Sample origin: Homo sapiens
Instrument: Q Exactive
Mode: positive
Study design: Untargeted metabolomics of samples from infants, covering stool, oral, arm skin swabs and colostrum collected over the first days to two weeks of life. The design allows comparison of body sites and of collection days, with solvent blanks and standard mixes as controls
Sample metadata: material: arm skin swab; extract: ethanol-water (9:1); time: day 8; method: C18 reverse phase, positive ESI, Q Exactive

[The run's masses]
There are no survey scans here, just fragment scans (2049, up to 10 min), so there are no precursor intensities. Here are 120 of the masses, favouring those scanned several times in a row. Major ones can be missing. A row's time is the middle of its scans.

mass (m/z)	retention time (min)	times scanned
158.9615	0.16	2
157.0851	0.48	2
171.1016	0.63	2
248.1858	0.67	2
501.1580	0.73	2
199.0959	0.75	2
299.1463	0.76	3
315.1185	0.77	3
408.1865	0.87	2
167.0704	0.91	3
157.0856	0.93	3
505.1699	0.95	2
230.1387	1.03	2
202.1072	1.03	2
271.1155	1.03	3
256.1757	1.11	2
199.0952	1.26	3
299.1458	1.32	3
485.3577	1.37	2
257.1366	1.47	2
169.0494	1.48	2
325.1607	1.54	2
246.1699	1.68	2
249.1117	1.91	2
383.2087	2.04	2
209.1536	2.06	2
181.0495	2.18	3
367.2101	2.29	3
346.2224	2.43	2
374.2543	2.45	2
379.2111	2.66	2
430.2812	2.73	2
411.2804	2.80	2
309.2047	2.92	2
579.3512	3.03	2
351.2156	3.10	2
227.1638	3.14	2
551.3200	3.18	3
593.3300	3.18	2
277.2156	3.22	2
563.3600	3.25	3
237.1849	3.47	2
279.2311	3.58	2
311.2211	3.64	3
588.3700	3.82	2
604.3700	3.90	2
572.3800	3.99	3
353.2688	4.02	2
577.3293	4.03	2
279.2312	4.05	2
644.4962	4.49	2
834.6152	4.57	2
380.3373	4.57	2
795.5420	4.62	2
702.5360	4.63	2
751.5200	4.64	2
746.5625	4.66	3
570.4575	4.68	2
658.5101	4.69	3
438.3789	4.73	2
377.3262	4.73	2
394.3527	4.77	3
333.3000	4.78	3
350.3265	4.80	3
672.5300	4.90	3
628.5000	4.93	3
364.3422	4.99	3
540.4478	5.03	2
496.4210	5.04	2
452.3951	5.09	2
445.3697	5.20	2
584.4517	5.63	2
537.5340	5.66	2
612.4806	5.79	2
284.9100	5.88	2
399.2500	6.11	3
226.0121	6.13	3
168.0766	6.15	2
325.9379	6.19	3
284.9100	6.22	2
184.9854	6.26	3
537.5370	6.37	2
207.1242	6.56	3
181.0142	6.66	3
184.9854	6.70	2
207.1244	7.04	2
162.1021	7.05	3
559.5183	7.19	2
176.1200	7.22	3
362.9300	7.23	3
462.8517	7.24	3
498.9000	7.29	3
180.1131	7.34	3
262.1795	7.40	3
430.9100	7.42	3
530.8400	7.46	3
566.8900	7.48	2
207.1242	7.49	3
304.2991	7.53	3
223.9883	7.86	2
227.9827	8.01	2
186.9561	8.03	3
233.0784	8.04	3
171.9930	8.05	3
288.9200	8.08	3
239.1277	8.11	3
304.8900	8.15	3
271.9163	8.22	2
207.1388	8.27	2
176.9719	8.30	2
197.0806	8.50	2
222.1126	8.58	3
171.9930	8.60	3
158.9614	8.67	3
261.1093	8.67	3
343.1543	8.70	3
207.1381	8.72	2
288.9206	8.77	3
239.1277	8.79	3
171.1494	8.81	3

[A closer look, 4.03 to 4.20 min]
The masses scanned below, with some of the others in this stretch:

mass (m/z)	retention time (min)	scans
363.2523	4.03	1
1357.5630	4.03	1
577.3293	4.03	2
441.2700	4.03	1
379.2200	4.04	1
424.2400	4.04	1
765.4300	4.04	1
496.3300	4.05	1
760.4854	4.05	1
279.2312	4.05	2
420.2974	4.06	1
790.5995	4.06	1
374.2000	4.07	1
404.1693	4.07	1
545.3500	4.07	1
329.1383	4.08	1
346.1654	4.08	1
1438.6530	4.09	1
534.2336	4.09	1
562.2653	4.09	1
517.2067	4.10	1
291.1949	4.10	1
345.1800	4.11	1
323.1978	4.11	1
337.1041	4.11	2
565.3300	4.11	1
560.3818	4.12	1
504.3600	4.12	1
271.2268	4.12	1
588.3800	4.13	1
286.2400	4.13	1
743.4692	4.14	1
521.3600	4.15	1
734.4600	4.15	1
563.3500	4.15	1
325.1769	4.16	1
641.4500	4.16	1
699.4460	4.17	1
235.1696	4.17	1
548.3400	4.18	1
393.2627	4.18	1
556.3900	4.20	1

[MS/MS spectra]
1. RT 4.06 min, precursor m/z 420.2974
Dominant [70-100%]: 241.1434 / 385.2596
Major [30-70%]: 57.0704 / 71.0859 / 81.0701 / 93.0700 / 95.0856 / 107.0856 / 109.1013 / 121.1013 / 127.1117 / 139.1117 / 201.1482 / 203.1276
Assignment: Tentative composition C21H42NO7+.
Assigned peaks:
  385.2596: C21H37O6+ (loss of H2O + NH3)
  203.1276: C10H19O4+
  201.1482: C11H21O3+
  139.1117: C9H15O+
  127.1117: C8H15O+
  109.1013: C8H13+
  107.0856: C8H11+
  95.0856: C7H11+
  93.0700: C7H9+
  81.0701: C6H9+
  71.0859: C5H11+
  57.0704: C4H9+

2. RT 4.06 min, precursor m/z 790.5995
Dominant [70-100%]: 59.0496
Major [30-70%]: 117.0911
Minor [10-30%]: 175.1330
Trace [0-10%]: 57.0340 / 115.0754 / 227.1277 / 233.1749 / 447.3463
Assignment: Low-mass fragments fit 59.0496 C3H7O+, 57.0340 C3H5O+.

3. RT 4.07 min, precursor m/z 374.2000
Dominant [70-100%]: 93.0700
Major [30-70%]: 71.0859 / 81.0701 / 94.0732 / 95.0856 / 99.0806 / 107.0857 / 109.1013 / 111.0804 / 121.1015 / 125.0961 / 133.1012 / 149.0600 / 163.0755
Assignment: Formula candidates: C18H32NO5S+, score 0.32. Low-mass fragments fit 133.1012 C10H13+, 109.1013 C8H13+, 107.0857 C8H11+, 95.0856 C7H11+, 93.0700 C7H9+, 81.0701 C6H9+, 71.0859 C5H11+.

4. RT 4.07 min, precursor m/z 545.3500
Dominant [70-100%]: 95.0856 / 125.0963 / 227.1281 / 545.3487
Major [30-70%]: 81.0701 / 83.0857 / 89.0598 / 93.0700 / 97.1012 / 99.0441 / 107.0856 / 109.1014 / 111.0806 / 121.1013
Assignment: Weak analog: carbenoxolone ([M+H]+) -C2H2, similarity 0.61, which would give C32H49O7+. Formula candidates: C29H53O7S+, score 0.23; C32H49O7+, score 0.10. Low-mass fragments fit 109.1014 C8H13+, 107.0856 C8H11+, 97.1012 C7H13+, 95.0856 C7H11+, 93.0700 C7H9+, 89.0598 C4H9O2+, 83.0857 C6H11+, 81.0701 C6H9+. Possible markers: 89.0598 (polyethylene glycol unit).

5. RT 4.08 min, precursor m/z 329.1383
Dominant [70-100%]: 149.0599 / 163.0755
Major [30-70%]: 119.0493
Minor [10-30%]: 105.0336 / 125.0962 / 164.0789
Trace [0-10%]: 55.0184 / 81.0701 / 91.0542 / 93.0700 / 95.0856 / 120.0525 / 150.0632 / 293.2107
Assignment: Tentatively 2-(2-benzoyloxyethoxy)ethyl 4-methylbenzoate, Cc1ccc(C(=O)OCCOCCOC(=O)c2ccccc2)cc1 (C19H20O5, [M+H]+). Estimated probability 0.59. Likely class: Benzene and substituted derivatives.
Candidates for C19H20O5 [M+H]+, with the chance of each:
  2-(2-benzoyloxyethoxy)ethyl 4-methylbenzoate, Cc1ccc(C(=O)OCCOCCOC(=O)c2ccccc2)cc1 0.59
  not listed 0.41
Assigned peaks:
  163.0755: C10H11O2+
  149.0599: C9H9O2+
  119.0493: C8H7O+
  105.0336: C7H5O+
  93.0700: C7H9+
  55.0184: C3H3O+

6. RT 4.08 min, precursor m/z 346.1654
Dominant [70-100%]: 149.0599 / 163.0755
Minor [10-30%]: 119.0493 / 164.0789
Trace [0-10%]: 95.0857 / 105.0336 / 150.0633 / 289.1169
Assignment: Elutes with scan 5, and the two masses fit one molecule, C19H20O5, as [M+H]+ there and [M+NH4]+ here. [M+NH4]+ of C19H20O5; a weak lead is 2-(2-benzoyloxyethoxy)ethyl 4-methylbenzoate, Cc1ccc(C(=O)OCCOCCOC(=O)c2ccccc2)cc1 or something close to it. Estimated probability 0.51. Likely class: Benzene and substituted derivatives.
Candidates for C19H20O5 [M+NH4]+, with the chance of each:
  2-(2-benzoyloxyethoxy)ethyl 4-methylbenzoate, Cc1ccc(C(=O)OCCOCCOC(=O)c2ccccc2)cc1 0.39
  Cc1cccc(C(=O)OCCOCCOC(=O)c2ccccc2)c1 (in silico) 0.04
  not listed 0.57
Assigned peaks:
  163.0755: C10H11O2+
  149.0599: C9H9O2+
  119.0493: C8H7O+
  105.0336: C7H5O+

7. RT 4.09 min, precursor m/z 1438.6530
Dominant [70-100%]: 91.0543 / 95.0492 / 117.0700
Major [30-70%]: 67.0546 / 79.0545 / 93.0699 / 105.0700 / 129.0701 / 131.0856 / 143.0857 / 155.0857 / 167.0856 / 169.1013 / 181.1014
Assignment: Low-mass fragments fit 169.1013 C13H13+, 155.0857 C12H11+, 143.0857 C11H11+, 131.0856 C10H11+, 129.0701 C10H9+, 117.0700 C9H9+, 105.0700 C8H9+, 93.0699 C7H9+, 91.0543 C7H7+, 79.0545 C6H7+, 67.0546 C5H7+. Possible markers: 91.0543 (benzyl or tropylium).

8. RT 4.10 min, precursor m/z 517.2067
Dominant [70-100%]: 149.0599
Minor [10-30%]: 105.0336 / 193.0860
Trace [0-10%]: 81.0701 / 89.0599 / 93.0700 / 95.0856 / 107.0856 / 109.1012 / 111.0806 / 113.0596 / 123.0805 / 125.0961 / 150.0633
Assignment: Tentative composition C27H33O10+. Estimated probability 0.64.
Candidates for C27H32O10 [M+H]+, with the chance of each:
  O=C(CCCC(=O)OCCOCCOC(=O)c1ccccc1)OCCOCCOC(=O)c1ccccc1 (in silico) 0.11
  not listed 0.89
Assigned peaks:
  193.0860: C11H13O3+
  149.0599: C9H9O2+
  113.0596: C6H9O2+
  111.0806: C7H11O+
  109.1012: C8H13+
  107.0856: C8H11+
  105.0336: C7H5O+
  95.0856: C7H11+
  93.0700: C7H9+
  89.0599: C4H9O2+
  81.0701: C6H9+

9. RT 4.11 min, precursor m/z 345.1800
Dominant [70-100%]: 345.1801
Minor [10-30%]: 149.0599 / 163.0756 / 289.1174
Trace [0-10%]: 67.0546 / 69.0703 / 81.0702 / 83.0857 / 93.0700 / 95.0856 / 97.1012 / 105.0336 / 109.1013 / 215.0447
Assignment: Tentatively butyl 3-dibutoxyphosphorylpropanoate, CCCCOC(=O)CCP(=O)(OCCCC)OCCCC (C15H31O5P, [M+Na]+). Estimated probability 0.68. Likely class: Organic phosphonic acids and derivatives. This ion alone may not settle the call.
Assigned peaks:
  345.1801: C15H31NaO5P+ precursor
  289.1174: C11H23NaO5P+ (loss of C4H8)
  215.0447: C7H13NaO4P+
  163.0756: C10H11O2+
  149.0599: C9H9O2+
  109.1013: C8H13+
  105.0336: C7H5O+
  97.1012: C7H13+
  95.0856: C7H11+
  93.0700: C7H9+
  83.0857: C6H11+
  81.0702: C6H9+
  69.0703: C5H9+
  67.0546: C5H7+

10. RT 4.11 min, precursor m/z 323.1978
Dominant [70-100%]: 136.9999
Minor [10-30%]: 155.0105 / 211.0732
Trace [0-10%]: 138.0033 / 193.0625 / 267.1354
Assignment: Elutes with scan 9, and the two masses fit one molecule, C15H31O5P, as [M+Na]+ there and [M+H]+ here. Likely butyl 3-dibutoxyphosphorylpropanoate, CCCCOC(=O)CCP(=O)(OCCCC)OCCCC (C15H31O5P, [M+H]+). Estimated probability 0.73. Likely class: Organic phosphonic acids and derivatives.
Candidates for C15H31O5P [M+H]+, with the chance of each:
  butyl 3-dibutoxyphosphorylpropanoate, CCCCOC(=O)CCP(=O)(OCCCC)OCCCC 0.73
  not listed 0.27
Assigned peaks:
  267.1354: C11H24O5P+ (loss of C4H8)
  211.0732: C7H16O5P+
  193.0625: C7H14O4P+
  155.0105: C3H8O5P+
  136.9999: C3H6O4P+

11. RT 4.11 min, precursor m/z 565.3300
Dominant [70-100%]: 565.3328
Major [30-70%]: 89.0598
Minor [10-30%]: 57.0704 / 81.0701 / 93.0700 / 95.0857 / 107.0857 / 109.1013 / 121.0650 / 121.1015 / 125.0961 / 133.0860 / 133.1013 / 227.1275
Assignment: Tentative composition C29H50NaO9+. This ion alone may not settle the call. Estimated probability 0.62.
Assigned peaks:
  565.3328: C29H50NaO9+ precursor
  227.1275: C12H19O4+
  133.1013: C10H13+
  133.0860: C6H13O3+
  121.0650: C8H9O+
  109.1013: C8H13+
  107.0857: C8H11+
  95.0857: C7H11+
  93.0700: C7H9+
  89.0598: C4H9O2+
  81.0701: C6H9+
  57.0704: C4H9+

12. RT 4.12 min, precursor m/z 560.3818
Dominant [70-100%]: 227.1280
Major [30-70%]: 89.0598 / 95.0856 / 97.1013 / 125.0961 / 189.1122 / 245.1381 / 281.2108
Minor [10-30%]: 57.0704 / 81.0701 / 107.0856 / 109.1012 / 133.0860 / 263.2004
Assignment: Tentative composition C29H54NO9+. This scan alone may not settle the call. Estimated probability 0.69.
Assigned peaks:
  281.2108: C17H29O3+
  263.2004: C17H27O2+
  245.1381: C12H21O5+
  227.1280: C12H19O4+
  189.1122: C9H17O4+
  133.0860: C6H13O3+
  109.1012: C8H13+
  107.0856: C8H11+
  97.1013: C7H13+
  95.0856: C7H11+
  89.0598: C4H9O2+
  81.0701: C6H9+
  57.0704: C4H9+

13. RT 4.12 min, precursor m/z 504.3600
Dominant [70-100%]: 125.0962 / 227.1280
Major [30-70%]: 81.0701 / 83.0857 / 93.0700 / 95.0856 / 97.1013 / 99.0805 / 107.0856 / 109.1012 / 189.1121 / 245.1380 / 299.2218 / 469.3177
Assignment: Low-mass fragments fit 109.1012 C8H13+, 107.0856 C8H11+, 97.1013 C7H13+, 95.0856 C7H11+, 93.0700 C7H9+, 83.0857 C6H11+, 81.0701 C6H9+.

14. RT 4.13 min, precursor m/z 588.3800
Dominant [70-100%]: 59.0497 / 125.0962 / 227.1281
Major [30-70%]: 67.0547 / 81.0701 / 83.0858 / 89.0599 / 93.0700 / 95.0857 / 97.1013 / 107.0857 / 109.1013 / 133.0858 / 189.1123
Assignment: Low-mass fragments fit 109.1013 C8H13+, 107.0857 C8H11+, 97.1013 C7H13+, 95.0857 C7H11+, 93.0700 C7H9+, 89.0599 C4H9O2+, 83.0858 C6H11+, 81.0701 C6H9+, 67.0547 C5H7+, 59.0497 C3H7O+. Possible markers: 89.0599 (polyethylene glycol unit).

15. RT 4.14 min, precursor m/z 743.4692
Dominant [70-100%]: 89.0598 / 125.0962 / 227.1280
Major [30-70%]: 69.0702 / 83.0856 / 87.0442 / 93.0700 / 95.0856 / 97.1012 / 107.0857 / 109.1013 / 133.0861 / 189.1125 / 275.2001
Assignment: Low-mass fragments fit 109.1013 C8H13+, 107.0857 C8H11+, 97.1012 C7H13+, 95.0856 C7H11+, 93.0700 C7H9+, 89.0598 C4H9O2+, 87.0442 C4H7O2+, 83.0856 C6H11+, 69.0702 C5H9+. Possible markers: 89.0598 (polyethylene glycol unit).

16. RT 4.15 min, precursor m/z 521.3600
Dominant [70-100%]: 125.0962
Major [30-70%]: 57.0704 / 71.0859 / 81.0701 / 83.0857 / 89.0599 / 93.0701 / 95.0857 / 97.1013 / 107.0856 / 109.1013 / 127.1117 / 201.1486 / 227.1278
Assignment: Formula candidates: C26H53N2O6S+, score 0.11. Low-mass fragments fit 109.1013 C8H13+, 107.0856 C8H11+, 97.1013 C7H13+, 95.0857 C7H11+, 93.0701 C7H9+, 89.0599 C4H9O2+, 83.0857 C6H11+, 81.0701 C6H9+, 71.0859 C5H11+, 57.0704 C4H9+. Possible markers: 89.0599 (polyethylene glycol unit).

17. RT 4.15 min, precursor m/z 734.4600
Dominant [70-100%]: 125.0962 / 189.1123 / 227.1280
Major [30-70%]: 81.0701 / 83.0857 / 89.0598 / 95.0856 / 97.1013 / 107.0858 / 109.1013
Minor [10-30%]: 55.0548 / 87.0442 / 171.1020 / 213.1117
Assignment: Formula candidates: C37H69NO11P+, score 0.15. Low-mass fragments fit 109.1013 C8H13+, 107.0858 C8H11+, 97.1013 C7H13+, 95.0856 C7H11+, 89.0598 C4H9O2+, 87.0442 C4H7O2+, 83.0857 C6H11+, 81.0701 C6H9+, 55.0548 C4H7+. Possible markers: 89.0598 (polyethylene glycol unit).

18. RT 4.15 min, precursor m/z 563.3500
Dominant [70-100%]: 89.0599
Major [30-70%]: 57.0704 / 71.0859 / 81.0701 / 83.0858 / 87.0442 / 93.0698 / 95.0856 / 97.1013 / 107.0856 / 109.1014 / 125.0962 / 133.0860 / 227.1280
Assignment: Low-mass fragments fit 109.1014 C8H13+, 107.0856 C8H11+, 97.1013 C7H13+, 95.0856 C7H11+, 93.0698 C7H9+, 89.0599 C4H9O2+, 87.0442 C4H7O2+, 83.0858 C6H11+, 81.0701 C6H9+, 71.0859 C5H11+, 57.0704 C4H9+. Possible markers: 89.0599 (polyethylene glycol unit).

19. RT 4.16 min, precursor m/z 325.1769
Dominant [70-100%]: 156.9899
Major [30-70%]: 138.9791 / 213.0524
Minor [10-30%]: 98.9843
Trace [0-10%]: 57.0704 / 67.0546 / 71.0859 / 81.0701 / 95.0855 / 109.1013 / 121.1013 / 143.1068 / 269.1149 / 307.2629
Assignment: Ion C14H30O6P+, likely [M+H]+ of C14H29O6P; structure open. Estimated probability 0.87. Likely class: Organic phosphonic acids and derivatives.
Assigned peaks:
  269.1149: C10H22O6P+ (loss of C4H8)
  213.0524: C6H14O6P+
  156.9899: C2H6O6P+
  138.9791: C2H4O5P+
  109.1013: C8H13+
  98.9843: H4O4P+
  95.0855: C7H11+
  81.0701: C6H9+
  71.0859: C5H11+
  67.0546: C5H7+
  57.0704: C4H9+

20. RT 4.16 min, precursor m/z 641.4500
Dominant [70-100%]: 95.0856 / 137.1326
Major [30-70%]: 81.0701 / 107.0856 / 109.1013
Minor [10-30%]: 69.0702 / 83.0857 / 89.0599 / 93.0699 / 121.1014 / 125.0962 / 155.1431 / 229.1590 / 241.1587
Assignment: Formula candidates: C32H65O12+, score 0.10. Low-mass fragments fit 137.1326 C10H17+, 109.1013 C8H13+, 107.0856 C8H11+, 95.0856 C7H11+, 93.0699 C7H9+, 89.0599 C4H9O2+, 83.0857 C6H11+, 81.0701 C6H9+, 69.0702 C5H9+. Possible markers: 89.0599 (polyethylene glycol unit).

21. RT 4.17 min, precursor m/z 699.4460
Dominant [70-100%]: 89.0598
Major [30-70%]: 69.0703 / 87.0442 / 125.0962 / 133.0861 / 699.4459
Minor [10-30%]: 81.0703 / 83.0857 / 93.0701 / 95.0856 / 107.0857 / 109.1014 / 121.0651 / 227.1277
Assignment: Formula candidates: C41H63O9+, score 0.19. Low-mass fragments fit 109.1014 C8H13+, 107.0857 C8H11+, 95.0856 C7H11+, 93.0701 C7H9+, 89.0598 C4H9O2+, 87.0442 C4H7O2+, 83.0857 C6H11+, 81.0703 C6H9+, 69.0703 C5H9+. Possible markers: 89.0598 (polyethylene glycol unit).

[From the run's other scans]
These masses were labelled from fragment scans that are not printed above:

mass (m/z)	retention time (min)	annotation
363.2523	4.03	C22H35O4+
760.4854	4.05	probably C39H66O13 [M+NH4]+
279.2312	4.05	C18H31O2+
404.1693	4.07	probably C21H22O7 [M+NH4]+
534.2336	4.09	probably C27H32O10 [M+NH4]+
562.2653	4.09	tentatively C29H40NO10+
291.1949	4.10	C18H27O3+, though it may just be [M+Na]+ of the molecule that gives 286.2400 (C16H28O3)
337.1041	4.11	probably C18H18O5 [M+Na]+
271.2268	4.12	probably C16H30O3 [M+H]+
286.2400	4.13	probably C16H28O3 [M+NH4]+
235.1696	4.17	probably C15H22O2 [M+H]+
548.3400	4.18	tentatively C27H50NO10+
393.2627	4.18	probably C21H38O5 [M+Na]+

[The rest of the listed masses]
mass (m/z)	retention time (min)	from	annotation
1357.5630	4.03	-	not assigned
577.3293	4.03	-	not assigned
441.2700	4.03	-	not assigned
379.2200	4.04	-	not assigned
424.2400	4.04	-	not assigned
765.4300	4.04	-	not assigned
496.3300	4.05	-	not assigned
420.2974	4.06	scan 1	tentatively C21H42NO7+
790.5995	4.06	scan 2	not assigned
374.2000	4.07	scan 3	not assigned
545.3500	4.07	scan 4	not assigned
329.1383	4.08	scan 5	tentatively 2-(2-benzoyloxyethoxy)ethyl 4-methylbenzoate, C19H20O5 [M+H]+, usually a lab contaminant
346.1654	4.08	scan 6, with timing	probably [M+NH4]+ of the molecule that gives 329.1383 (tentatively 2-(2-benzoyloxyethoxy)ethyl 4-methylbenzoate), usually a lab contaminant
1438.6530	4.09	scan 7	not assigned
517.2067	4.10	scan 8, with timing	probably [M+H]+ of the molecule that gives 534.2336 (C27H32O10)
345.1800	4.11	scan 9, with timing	probably [M+Na]+ of the molecule that gives 323.1978 (likely butyl 3-dibutoxyphosphorylpropanoate), usually a lab contaminant
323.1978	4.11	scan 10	likely butyl 3-dibutoxyphosphorylpropanoate, C15H31O5P [M+H]+, usually a lab contaminant
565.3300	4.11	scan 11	tentatively C29H50NaO9+
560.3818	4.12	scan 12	tentatively C29H54NO9+
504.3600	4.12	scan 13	not assigned
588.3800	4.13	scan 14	not assigned
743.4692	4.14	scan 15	not assigned
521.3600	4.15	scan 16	not assigned
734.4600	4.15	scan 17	not assigned
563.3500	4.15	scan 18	not assigned
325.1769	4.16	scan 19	probably C14H29O6P [M+H]+
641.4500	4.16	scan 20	not assigned
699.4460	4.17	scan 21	not assigned
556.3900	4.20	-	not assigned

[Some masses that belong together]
- At 4.08 min, 2 masses probably come from one molecule, tentatively 2-(2-benzoyloxyethoxy)ethyl 4-methylbenzoate (C19H20O5), usually a lab contaminant: 329.1383 [M+H]+ and 346.1654 [M+NH4]+.
- At 4.09 min, 2 masses probably come from one molecule, C27H32O10: 534.2336 [M+NH4]+ and 517.2067 [M+H]+.
- At 4.11 min, 2 masses probably come from one molecule, likely butyl 3-dibutoxyphosphorylpropanoate (C15H31O5P), usually a lab contaminant: 323.1978 [M+H]+ and 345.1800 [M+Na]+.